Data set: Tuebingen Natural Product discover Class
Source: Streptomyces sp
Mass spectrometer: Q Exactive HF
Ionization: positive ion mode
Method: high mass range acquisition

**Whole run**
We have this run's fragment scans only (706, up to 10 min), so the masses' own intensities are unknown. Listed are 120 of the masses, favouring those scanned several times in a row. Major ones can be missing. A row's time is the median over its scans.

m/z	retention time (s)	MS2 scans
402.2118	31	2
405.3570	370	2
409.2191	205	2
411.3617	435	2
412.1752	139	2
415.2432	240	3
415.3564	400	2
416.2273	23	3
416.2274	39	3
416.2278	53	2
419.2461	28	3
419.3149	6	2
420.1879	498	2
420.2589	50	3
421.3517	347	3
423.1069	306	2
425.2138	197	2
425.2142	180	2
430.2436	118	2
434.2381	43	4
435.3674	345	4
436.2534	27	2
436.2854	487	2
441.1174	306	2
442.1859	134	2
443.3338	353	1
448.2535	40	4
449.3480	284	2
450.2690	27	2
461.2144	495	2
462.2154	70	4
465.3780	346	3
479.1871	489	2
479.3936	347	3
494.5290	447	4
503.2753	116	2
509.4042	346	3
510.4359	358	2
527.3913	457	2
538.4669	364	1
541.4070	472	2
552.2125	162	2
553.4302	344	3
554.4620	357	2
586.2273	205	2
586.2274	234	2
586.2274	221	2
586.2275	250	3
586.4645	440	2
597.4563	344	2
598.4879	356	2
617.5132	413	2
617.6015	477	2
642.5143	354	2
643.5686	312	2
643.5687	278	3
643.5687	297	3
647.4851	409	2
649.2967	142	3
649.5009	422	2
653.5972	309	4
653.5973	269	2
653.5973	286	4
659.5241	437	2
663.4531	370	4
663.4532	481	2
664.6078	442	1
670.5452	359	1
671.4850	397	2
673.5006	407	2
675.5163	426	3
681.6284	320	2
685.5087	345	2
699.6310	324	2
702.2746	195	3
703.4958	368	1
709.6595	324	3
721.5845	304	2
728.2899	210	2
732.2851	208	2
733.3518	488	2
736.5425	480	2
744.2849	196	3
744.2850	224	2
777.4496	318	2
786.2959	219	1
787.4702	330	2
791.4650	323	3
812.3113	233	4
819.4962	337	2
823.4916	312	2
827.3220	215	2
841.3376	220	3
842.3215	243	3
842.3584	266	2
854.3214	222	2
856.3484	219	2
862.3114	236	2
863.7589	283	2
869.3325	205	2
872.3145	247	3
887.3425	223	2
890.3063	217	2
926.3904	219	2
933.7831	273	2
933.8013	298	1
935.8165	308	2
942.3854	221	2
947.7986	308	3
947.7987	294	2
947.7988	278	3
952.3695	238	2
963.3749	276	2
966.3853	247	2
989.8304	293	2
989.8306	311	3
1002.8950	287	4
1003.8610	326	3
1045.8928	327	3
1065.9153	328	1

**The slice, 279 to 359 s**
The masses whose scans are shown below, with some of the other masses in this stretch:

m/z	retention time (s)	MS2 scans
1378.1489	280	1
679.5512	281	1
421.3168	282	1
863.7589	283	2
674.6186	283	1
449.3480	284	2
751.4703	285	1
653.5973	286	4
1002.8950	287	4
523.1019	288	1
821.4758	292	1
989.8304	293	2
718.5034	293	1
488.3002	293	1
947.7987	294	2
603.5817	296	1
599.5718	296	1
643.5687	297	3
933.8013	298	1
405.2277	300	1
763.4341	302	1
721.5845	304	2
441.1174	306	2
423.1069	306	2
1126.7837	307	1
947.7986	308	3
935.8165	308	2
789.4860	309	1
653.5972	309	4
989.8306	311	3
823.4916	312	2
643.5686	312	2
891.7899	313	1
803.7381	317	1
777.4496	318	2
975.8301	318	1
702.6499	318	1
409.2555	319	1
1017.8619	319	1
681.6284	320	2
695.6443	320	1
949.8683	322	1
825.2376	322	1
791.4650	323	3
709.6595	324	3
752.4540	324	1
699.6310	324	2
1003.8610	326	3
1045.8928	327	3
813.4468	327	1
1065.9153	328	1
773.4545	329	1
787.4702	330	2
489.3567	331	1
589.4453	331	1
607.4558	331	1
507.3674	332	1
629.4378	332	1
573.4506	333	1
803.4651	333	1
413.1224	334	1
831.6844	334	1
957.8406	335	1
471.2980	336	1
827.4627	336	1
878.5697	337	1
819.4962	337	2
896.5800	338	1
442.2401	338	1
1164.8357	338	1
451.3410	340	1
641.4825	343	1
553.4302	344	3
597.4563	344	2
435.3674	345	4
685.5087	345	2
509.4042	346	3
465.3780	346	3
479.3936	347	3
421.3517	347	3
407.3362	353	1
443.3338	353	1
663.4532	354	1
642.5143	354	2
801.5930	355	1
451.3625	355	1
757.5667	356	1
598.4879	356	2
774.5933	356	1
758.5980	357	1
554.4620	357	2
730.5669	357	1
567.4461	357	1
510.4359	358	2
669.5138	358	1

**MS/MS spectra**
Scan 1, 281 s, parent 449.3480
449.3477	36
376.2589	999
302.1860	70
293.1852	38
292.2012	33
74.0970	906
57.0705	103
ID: Candidate ion formulas, none certain: C25H45N4O3+, score 0.65. If right, neutral C25H44N4O3, [M+H]+. Assuming C25H45N4O3+: fragments: 376.2589 C21H34N3O3+, 74.0970 C4H12N+, 57.0705 C4H9+. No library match.

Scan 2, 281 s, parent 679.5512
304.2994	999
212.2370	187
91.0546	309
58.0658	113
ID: By mass alone: 91.0546 C7H7+. Often a marker: 91.0546 (benzyl or tropylium); isomers are possible. Candidate ion formulas, none certain: C42H71N4O3+, score 0.14. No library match.

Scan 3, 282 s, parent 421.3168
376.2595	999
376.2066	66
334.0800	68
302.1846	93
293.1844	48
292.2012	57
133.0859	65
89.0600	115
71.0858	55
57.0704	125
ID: Best ion formula, uncertain: C23H41N4O3+. Estimated probability 0.67.
Assigned peaks: 376.2595 = C21H34N3O3+ (C2H7N lost) | 71.0858 = C5H11+ | 57.0704 = C4H9+

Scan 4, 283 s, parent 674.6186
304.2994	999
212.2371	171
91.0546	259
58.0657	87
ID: By mass alone: 91.0546 C7H7+. Often a marker: 91.0546 (benzyl or tropylium); isomers are possible. Candidate ion formulas, none certain: C42H80N3O3+, score 0.21. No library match.

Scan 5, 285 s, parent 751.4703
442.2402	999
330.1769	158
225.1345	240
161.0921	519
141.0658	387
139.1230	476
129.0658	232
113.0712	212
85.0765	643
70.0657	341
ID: By mass alone: 161.0921 C6H13N2O3+, 141.0658 C6H9N2O2+, 139.1230 C8H15N2+, 129.0658 C5H9N2O2+, 113.0712 C5H9N2O+, 85.0765 C4H9N2+, 70.0657 C4H8N+. Often a marker: 70.0657 (proline immonium); isomers are possible. No confident formula. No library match.

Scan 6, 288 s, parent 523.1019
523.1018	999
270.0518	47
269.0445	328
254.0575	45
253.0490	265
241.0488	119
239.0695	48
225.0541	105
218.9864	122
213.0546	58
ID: Likely formula C30H18O9 ([M+H]+, ion C30H19O9+). Estimated probability 0.99. Class: Isoflavonoids.
Assigned peaks: 523.1018 = C30H19O9+ precursor | 270.0518 = C15H10O5+• | 269.0445 = C15H9O5+ | 254.0575 = C15H10O4+• | 253.0490 = C15H9O4+ | 225.0541 = C14H9O3+ | 213.0546 = C13H9O3+
Chance of each structure for C30H18O9 [M+H]+: O=c1c(-c2ccc(O)c(Oc3ccc(-c4coc5cc(O)cc(O)c5c4=O)cc3)c2)coc2cc(O)ccc12, p=0.10 | O=c1c(-c2ccc(Oc3cc(-c4coc5cc(O)cc(O)c5c4=O)ccc3O)cc2)coc2cc(O)ccc12, p=0.09 | something else, p=0.81

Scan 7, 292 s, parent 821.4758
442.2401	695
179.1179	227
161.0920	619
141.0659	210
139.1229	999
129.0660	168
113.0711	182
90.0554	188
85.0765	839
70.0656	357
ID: By mass alone: 161.0920 C6H13N2O3+, 141.0659 C6H9N2O2+, 139.1229 C8H15N2+, 129.0660 C5H9N2O2+, 113.0711 C5H9N2O+, 90.0554 C3H8NO2+, 85.0765 C4H9N2+, 70.0656 C4H8N+. Often a marker: 70.0656 (proline immonium); isomers are possible. No confident formula. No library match.

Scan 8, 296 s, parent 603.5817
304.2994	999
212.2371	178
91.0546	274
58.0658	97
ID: Candidate ion formulas, none certain: C39H75N2O2+, score 0.74. If right, neutral C39H74N2O2, [M+H]+. Assuming C39H75N2O2+: fragments: 304.2994 C21H38N+, 212.2371 C14H30N+, 91.0546 C7H7+, 58.0658 C3H8N+. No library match.

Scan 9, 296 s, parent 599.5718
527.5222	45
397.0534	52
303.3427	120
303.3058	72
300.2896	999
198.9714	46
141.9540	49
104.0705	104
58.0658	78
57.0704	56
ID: Best ion formula, uncertain: C36H75N2O4+. Estimated probability 0.74.
Assigned peaks: 303.3058 = C22H39+ | 300.2896 = C18H38NO2+ | 104.0705 = C4H10NO2+ | 58.0658 = C3H8N+ | 57.0704 = C4H9+

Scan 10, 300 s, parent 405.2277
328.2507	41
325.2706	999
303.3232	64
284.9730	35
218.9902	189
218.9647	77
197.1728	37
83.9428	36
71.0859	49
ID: The ion is C18H38NaO6S+. Another ion of the same compound would help confirm this.

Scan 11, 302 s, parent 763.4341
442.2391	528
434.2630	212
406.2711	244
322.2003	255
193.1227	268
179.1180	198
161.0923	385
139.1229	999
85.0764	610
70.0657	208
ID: By mass alone: 161.0923 C6H13N2O3+, 139.1229 C8H15N2+, 85.0764 C4H9N2+. No confident formula. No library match.

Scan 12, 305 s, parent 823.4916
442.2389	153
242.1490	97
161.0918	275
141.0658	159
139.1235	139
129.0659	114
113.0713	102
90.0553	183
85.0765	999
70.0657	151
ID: Likely formula C39H66N8O11 ([M+H]+, ion C39H67N8O11+). Estimated probability 0.96. Class: Peptidomimetics.
Assigned peaks: 161.0918 = C6H13N2O3+ | 141.0658 = C6H9N2O2+ | 139.1235 = C8H15N2+ | 129.0659 = C5H9N2O2+ | 113.0713 = C5H9N2O+ | 90.0553 = C3H8NO2+ | 85.0765 = C4H9N2+ | 70.0657 = C4H8N+

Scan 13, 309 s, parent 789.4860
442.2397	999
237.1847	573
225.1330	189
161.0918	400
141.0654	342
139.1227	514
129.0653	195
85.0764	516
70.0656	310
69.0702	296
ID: By mass alone: 139.1227 C8H15N2+, 85.0764 C4H9N2+, 70.0656 C4H8N+, 69.0702 C5H9+. Often a marker: 70.0656 (proline immonium); isomers are possible. No confident formula. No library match.

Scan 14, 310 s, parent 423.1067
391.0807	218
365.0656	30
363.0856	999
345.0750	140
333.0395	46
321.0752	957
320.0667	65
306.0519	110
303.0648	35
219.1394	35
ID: Likely formula C23H18O8 ([M+H]+, ion C23H19O8+).

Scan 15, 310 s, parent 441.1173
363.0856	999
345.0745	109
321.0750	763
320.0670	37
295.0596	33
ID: Likely formula C23H20O9 ([M+H]+, ion C23H21O9+).

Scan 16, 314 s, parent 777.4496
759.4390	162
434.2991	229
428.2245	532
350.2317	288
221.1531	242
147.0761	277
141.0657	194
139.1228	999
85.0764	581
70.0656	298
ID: By mass alone: 141.0657 C6H9N2O2+, 139.1228 C8H15N2+, 85.0764 C4H9N2+, 70.0656 C4H8N+. Often a marker: 70.0656 (proline immonium); isomers are possible. No confident formula. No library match.

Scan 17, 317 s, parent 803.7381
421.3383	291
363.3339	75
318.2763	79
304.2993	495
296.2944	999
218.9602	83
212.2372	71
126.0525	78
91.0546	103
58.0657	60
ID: By mass alone: 91.0546 C7H7+. No confident formula. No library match.

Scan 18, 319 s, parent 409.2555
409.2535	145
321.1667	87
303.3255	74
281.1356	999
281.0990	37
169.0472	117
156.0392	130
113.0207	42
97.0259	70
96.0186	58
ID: Candidate ion formulas, none certain: C21H38NaO6+, score 0.09. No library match.

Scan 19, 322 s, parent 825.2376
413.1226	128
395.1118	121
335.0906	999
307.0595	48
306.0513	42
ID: The ion is C44H41O16+.

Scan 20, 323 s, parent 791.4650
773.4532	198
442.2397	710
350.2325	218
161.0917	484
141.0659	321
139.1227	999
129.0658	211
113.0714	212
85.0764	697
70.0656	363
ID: Best ion formula, uncertain: C38H63N8O10+. Estimated probability 0.68.
Assigned peaks: 442.2397 = C17H36N3O10+ | 350.2325 = C20H32NO4+ | 161.0917 = C6H13N2O3+ | 141.0659 = C6H9N2O2+ | 139.1227 = C8H15N2+ | 129.0658 = C5H9N2O2+ | 113.0714 = C5H9N2O+ | 85.0764 = C4H9N2+ | 70.0656 = C4H8N+

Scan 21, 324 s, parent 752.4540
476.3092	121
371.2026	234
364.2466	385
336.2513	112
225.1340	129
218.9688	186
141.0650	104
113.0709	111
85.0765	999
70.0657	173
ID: By mass alone: 113.0709 C5H9N2O+, 85.0765 C4H9N2+. No confident formula. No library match.

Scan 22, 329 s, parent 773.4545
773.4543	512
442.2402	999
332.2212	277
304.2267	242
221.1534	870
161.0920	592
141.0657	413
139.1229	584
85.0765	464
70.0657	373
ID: By mass alone: 161.0920 C6H13N2O3+, 141.0657 C6H9N2O2+, 139.1229 C8H15N2+, 85.0765 C4H9N2+, 70.0657 C4H8N+. Often a marker: 70.0657 (proline immonium); isomers are possible. No confident formula. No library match.

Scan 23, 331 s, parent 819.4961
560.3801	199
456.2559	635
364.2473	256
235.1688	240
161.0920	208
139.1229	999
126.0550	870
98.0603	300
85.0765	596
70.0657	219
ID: By mass alone: 161.0920 C6H13N2O3+, 139.1229 C8H15N2+, 126.0550 C6H8NO2+, 98.0603 C5H8NO+, 85.0765 C4H9N2+, 70.0657 C4H8N+. Often a marker: 70.0657 (proline immonium); isomers are possible. No confident formula. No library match.

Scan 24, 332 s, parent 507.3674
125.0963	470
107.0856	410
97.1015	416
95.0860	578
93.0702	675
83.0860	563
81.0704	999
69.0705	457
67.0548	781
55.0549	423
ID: Likely formula C30H50O6 ([M+H]+, ion C30H51O6+). Estimated probability 0.71.
Assigned peaks: 125.0963 = C8H13O+ | 107.0856 = C8H11+ | 97.1015 = C7H13+ | 95.0860 = C7H11+ | 93.0702 = C7H9+ | 83.0860 = C6H11+ | 81.0704 = C6H9+ | 69.0705 = C5H9+ | 67.0548 = C5H7+ | 55.0549 = C4H7+

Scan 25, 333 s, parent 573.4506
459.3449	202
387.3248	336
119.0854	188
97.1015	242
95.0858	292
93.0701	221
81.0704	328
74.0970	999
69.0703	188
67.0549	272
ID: By mass alone: 119.0854 C9H11+, 97.1015 C7H13+, 95.0858 C7H11+, 93.0701 C7H9+, 81.0704 C6H9+, 69.0703 C5H9+. No confident formula. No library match.

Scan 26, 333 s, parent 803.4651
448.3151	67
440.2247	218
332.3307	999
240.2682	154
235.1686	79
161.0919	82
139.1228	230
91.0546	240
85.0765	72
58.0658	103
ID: By mass alone: 161.0919 C6H13N2O3+, 139.1228 C8H15N2+, 91.0546 C7H7+, 85.0765 C4H9N2+. Often a marker: 91.0546 (benzyl or tropylium); isomers are possible. No confident formula. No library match.

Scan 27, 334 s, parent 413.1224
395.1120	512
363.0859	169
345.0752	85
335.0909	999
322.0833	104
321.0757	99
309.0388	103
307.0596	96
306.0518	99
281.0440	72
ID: Likely formula C22H20O8 ([M+H]+, ion C22H21O8+). Estimated probability 0.98.
Assigned peaks: 395.1120 = C22H19O7+ (H2O lost) | 363.0859 = C21H15O6+ | 335.0909 = C20H15O5+ (C2H6O3 lost) | 322.0833 = C19H14O5+• | 321.0757 = C19H13O5+ (C3H8O3 lost) | 307.0596 = C18H11O5+ (C4H10O3 lost) | 281.0440 = C16H9O5+ (C6H12O3 lost)

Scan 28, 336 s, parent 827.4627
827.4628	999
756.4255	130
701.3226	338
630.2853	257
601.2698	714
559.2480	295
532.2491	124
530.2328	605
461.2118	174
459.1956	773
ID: Best ion formula, uncertain: C39H64N8NaO10+. Another ion of the same compound would help confirm this. Estimated probability 0.73.
Assigned peaks: 827.4628 = C39H64N8NaO10+ precursor | 756.4255 = C36H59N7NaO9+ (C3H5NO lost) | 701.3226 = C30H46N8NaO10+ (C9H18 lost) | 630.2853 = C27H41N7NaO9+ (C12H23NO lost) | 601.2698 = C25H38N8NaO8+ | 532.2491 = C22H35N7NaO7+ | 530.2328 = C22H33N7NaO7+

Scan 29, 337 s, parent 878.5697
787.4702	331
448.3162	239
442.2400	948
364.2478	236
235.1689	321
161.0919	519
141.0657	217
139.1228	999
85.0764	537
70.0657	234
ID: By mass alone: 161.0919 C6H13N2O3+, 141.0657 C6H9N2O2+, 139.1228 C8H15N2+, 85.0764 C4H9N2+, 70.0657 C4H8N+. Often a marker: 70.0657 (proline immonium); isomers are possible. No confident formula. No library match.

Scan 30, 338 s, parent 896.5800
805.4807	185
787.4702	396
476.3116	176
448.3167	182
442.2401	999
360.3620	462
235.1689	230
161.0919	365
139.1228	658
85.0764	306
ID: By mass alone: 161.0919 C6H13N2O3+, 139.1228 C8H15N2+, 85.0764 C4H9N2+. No confident formula. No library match.

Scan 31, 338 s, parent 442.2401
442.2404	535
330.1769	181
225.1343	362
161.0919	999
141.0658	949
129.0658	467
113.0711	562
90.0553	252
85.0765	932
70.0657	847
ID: By mass alone: 161.0919 C6H13N2O3+, 141.0658 C6H9N2O2+, 129.0658 C5H9N2O2+, 113.0711 C5H9N2O+, 90.0553 C3H8NO2+, 85.0765 C4H9N2+, 70.0657 C4H8N+. Often a marker: 70.0657 (proline immonium); isomers are possible. No confident formula. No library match.

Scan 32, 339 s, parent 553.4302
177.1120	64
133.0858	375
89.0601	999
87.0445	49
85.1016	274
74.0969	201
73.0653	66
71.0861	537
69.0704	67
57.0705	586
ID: Likely formula C29H60O9 ([M+H]+, ion C29H61O9+). Estimated probability 0.98. Class: Organooxygen compounds.
Assigned peaks: 177.1120 = C8H17O4+ | 133.0858 = C6H13O3+ | 89.0601 = C4H9O2+ | 87.0445 = C4H7O2+ | 85.1016 = C6H13+ | 73.0653 = C4H9O+ | 71.0861 = C5H11+ | 69.0704 = C5H9+ | 57.0705 = C4H9+
Chance of each structure for C29H60O9 [M+H]+: CCCCCCCCCCCCCOCCOCCOCCOCCOCCOCCOCCOCCO, p=0.27 | CCCCCCC(C)CCCCCOCCOCCOCCOCCOCCOCCOCCOCCO (in silico), p=0.03 | something else, p=0.70

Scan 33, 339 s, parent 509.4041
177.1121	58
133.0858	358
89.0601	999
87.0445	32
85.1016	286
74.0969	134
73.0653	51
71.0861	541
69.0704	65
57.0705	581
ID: The ion is C27H57O8+. Estimated probability 1.00. Class: Organooxygen compounds.
Assigned peaks: 85.1016 = C6H13+ | 73.0653 = C4H9O+ | 71.0861 = C5H11+ | 69.0704 = C5H9+ | 57.0705 = C4H9+

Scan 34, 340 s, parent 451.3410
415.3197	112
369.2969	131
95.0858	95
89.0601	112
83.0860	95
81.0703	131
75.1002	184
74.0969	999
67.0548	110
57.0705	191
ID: Best ion formula, uncertain: C27H47O5+. Some main peaks are unassigned, so the spectrum may be mixed.

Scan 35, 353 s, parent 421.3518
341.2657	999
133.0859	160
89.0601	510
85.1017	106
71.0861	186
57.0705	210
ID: Likely formula C23H48O6 ([M+H]+, ion C23H49O6+). Estimated probability 0.97. Class: Organooxygen compounds.
Assigned peaks: 85.1017 = C6H13+ | 71.0861 = C5H11+ | 57.0705 = C4H9+

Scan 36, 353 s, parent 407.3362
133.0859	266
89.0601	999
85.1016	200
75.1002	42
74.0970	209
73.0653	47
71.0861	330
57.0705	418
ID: Likely Laureth-5, CCCCCCCCCCCCOCCOCCOCCOCCOCCO or a close isomer (C22H46O6, [M+H]+). Estimated probability 0.80. Class: Organooxygen compounds.
Assigned peaks: 85.1016 = C6H13+ | 73.0653 = C4H9O+ | 71.0861 = C5H11+ | 57.0705 = C4H9+

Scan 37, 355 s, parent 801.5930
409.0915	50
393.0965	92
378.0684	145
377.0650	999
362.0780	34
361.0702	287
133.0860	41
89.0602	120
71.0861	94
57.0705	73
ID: Best ion formula, uncertain: C41H85O14+. A better scan would help confirm this.

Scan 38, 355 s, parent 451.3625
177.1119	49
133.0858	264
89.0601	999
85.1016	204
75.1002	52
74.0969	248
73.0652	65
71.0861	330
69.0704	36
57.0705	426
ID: [M+H]+ of C24H50O7; a weak lead is Hexaethylene glycol monododecyl ether, CCCCCCCCCCCCOCCOCCOCCOCCOCCOCCO or something close to it. Estimated probability 0.55. Class: Organooxygen compounds.
Assigned peaks: 85.1016 = C6H13+ | 73.0652 = C4H9O+ | 71.0861 = C5H11+ | 57.0705 = C4H9+

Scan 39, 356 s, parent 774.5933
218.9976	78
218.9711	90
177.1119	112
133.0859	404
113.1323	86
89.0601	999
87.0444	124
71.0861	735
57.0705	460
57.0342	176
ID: [M+NH4]+ of C39H80O13; a weak lead is CCCCCCCCCCCCCCCOCCOCCOCCOCCOCCOCCOCCOCCOCCOCCOCCOCCO or something close to it. Estimated probability 0.54.
Assigned peaks: 177.1119 = C8H17O4+ | 133.0859 = C6H13O3+ | 113.1323 = C8H17+ | 89.0601 = C4H9O2+ | 87.0444 = C4H7O2+ | 71.0861 = C5H11+ | 57.0705 = C4H9+ | 57.0342 = C3H5O+

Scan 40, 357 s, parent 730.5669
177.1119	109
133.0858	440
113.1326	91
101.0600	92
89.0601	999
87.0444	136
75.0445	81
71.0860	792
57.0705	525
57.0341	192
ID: [M+NH4]+ of C37H76O12; a weak lead is CCCCCCCCCCCCCCCOCCOCCOCCOCCOCCOCCOCCOCCOCCOCCOCCO or something close to it. Estimated probability 0.50. Class: Organooxygen compounds.
Assigned peaks: 177.1119 = C8H17O4+ | 133.0858 = C6H13O3+ | 113.1326 = C8H17+ | 101.0600 = C5H9O2+ | 89.0601 = C4H9O2+ | 87.0444 = C4H7O2+ | 75.0445 = C3H7O2+ | 71.0860 = C5H11+ | 57.0705 = C4H9+ | 57.0341 = C3H5O+

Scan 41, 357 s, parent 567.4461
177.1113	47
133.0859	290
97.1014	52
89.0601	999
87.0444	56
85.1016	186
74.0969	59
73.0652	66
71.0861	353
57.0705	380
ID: [M+H]+ of C30H62O9; a weak lead is CCCCCCCCCCCCCCOCCOCCOCCOCCOCCOCCOCCOCCO or something close to it. Estimated probability 0.52. Class: Organooxygen compounds.
Assigned peaks: 133.0859 = C6H13O3+ | 97.1014 = C7H13+ | 89.0601 = C4H9O2+ | 87.0444 = C4H7O2+ | 85.1016 = C6H13+ | 73.0652 = C4H9O+ | 71.0861 = C5H11+ | 57.0705 = C4H9+

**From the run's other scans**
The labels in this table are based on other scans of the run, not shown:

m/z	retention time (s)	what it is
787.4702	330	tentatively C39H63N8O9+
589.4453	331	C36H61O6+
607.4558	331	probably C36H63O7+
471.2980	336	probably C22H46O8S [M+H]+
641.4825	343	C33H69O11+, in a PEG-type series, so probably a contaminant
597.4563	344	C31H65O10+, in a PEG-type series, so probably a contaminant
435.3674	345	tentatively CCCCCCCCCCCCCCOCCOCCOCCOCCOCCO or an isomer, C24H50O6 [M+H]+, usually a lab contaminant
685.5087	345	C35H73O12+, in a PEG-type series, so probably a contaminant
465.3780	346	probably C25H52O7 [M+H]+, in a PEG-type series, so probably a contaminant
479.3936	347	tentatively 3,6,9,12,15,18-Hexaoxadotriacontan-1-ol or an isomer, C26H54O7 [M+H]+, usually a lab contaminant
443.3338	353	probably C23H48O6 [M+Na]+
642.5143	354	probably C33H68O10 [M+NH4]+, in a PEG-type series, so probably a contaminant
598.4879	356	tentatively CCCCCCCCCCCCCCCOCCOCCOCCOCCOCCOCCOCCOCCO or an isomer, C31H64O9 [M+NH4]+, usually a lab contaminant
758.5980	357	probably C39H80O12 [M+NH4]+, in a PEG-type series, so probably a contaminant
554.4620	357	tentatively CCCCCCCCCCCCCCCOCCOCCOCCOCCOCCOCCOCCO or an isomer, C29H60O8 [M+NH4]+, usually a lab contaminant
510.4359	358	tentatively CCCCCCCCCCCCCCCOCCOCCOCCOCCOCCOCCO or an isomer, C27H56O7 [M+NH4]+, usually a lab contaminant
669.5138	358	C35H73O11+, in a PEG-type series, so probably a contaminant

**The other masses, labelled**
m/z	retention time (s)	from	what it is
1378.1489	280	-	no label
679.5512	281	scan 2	no label
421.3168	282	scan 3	tentatively C23H41N4O3+
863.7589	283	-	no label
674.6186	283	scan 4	no label
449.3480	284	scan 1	no label
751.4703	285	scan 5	no label
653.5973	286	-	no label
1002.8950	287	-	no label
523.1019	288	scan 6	probably C30H18O9 [M+H]+
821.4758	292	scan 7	no label
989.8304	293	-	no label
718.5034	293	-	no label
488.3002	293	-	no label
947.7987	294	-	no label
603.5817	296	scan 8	no label
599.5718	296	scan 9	tentatively C36H75N2O4+
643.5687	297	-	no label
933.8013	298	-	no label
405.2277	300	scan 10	probably C18H38NaO6S+
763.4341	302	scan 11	no label
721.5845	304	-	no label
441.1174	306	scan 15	probably C23H20O9 [M+H]+
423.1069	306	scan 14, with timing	probably [M+H-H2O]+ of the molecule that gives 441.1174 (C23H20O9)
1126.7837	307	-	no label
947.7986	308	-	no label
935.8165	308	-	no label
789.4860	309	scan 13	no label
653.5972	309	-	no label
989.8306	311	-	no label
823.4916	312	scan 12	probably C39H66N8O11 [M+H]+
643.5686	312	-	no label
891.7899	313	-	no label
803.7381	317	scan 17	no label
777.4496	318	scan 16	no label
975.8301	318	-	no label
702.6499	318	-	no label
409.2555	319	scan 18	no label
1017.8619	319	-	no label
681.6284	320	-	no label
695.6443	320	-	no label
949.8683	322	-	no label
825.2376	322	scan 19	probably C44H41O16+
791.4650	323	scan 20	tentatively C38H63N8O10+
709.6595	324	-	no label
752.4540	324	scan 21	no label
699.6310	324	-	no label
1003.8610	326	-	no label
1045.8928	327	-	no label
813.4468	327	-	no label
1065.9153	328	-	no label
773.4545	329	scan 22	no label
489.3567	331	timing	probably [M+H-H2O]+ of the molecule that gives 507.3674 (C30H50O6)
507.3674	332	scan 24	probably C30H50O6 [M+H]+
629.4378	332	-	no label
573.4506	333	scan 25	no label
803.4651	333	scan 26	no label
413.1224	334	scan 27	probably C22H20O8 [M+H]+
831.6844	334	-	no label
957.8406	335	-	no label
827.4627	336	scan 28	tentatively C39H64N8NaO10+
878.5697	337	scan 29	no label
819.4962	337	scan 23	no label
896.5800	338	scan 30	no label
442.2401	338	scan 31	no label
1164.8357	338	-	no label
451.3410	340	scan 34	tentatively C27H47O5+ (the spectrum may be mixed)
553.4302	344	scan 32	probably C29H60O9 [M+H]+, in a PEG-type series, so probably a contaminant
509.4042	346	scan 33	C27H57O8+, in a PEG-type series, so probably a contaminant
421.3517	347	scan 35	probably C23H48O6 [M+H]+, in a PEG-type series, so probably a contaminant
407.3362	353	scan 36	likely Laureth-5 or an isomer, C22H46O6 [M+H]+, usually a lab contaminant
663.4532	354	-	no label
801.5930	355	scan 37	tentatively C41H85O14+, in a PEG-type series, so probably a contaminant
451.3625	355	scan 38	tentatively Hexaethylene glycol monododecyl ether or an isomer, C24H50O7 [M+H]+, usually a lab contaminant
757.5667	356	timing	probably [M+H]+ of the molecule that gives 774.5933 (C39H80O13), usually a lab contaminant
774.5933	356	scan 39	tentatively CCCCCCCCCCCCCCCOCCOCCOCCOCCOCCOCCOCCOCCOCCOCCOCCOCCO or an isomer, C39H80O13 [M+NH4]+, usually a lab contaminant
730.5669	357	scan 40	tentatively CCCCCCCCCCCCCCCOCCOCCOCCOCCOCCOCCOCCOCCOCCOCCOCCO or an isomer, C37H76O12 [M+NH4]+, usually a lab contaminant
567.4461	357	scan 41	tentatively CCCCCCCCCCCCCCOCCOCCOCCOCCOCCOCCOCCOCCO or an isomer, C30H62O9 [M+H]+, usually a lab contaminant

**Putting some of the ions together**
- At 306 s, 2 masses probably come from one molecule, C23H20O9: 441.1174 [M+H]+ and 423.1069 [M+H-H2O]+.
- At 332 s, 2 masses probably come from one molecule, C30H50O6: 507.3674 [M+H]+ and 489.3567 [M+H-H2O]+.
- At 356 s, 2 masses probably come from one molecule, tentatively CCCCCCCCCCCCCCCOCCOCCOCCOCCOCCOCCOCCOCCOCCOCCOCCOCCO or an isomer (C39H80O13), usually a lab contaminant: 774.5933 [M+NH4]+ and 757.5667 [M+H]+.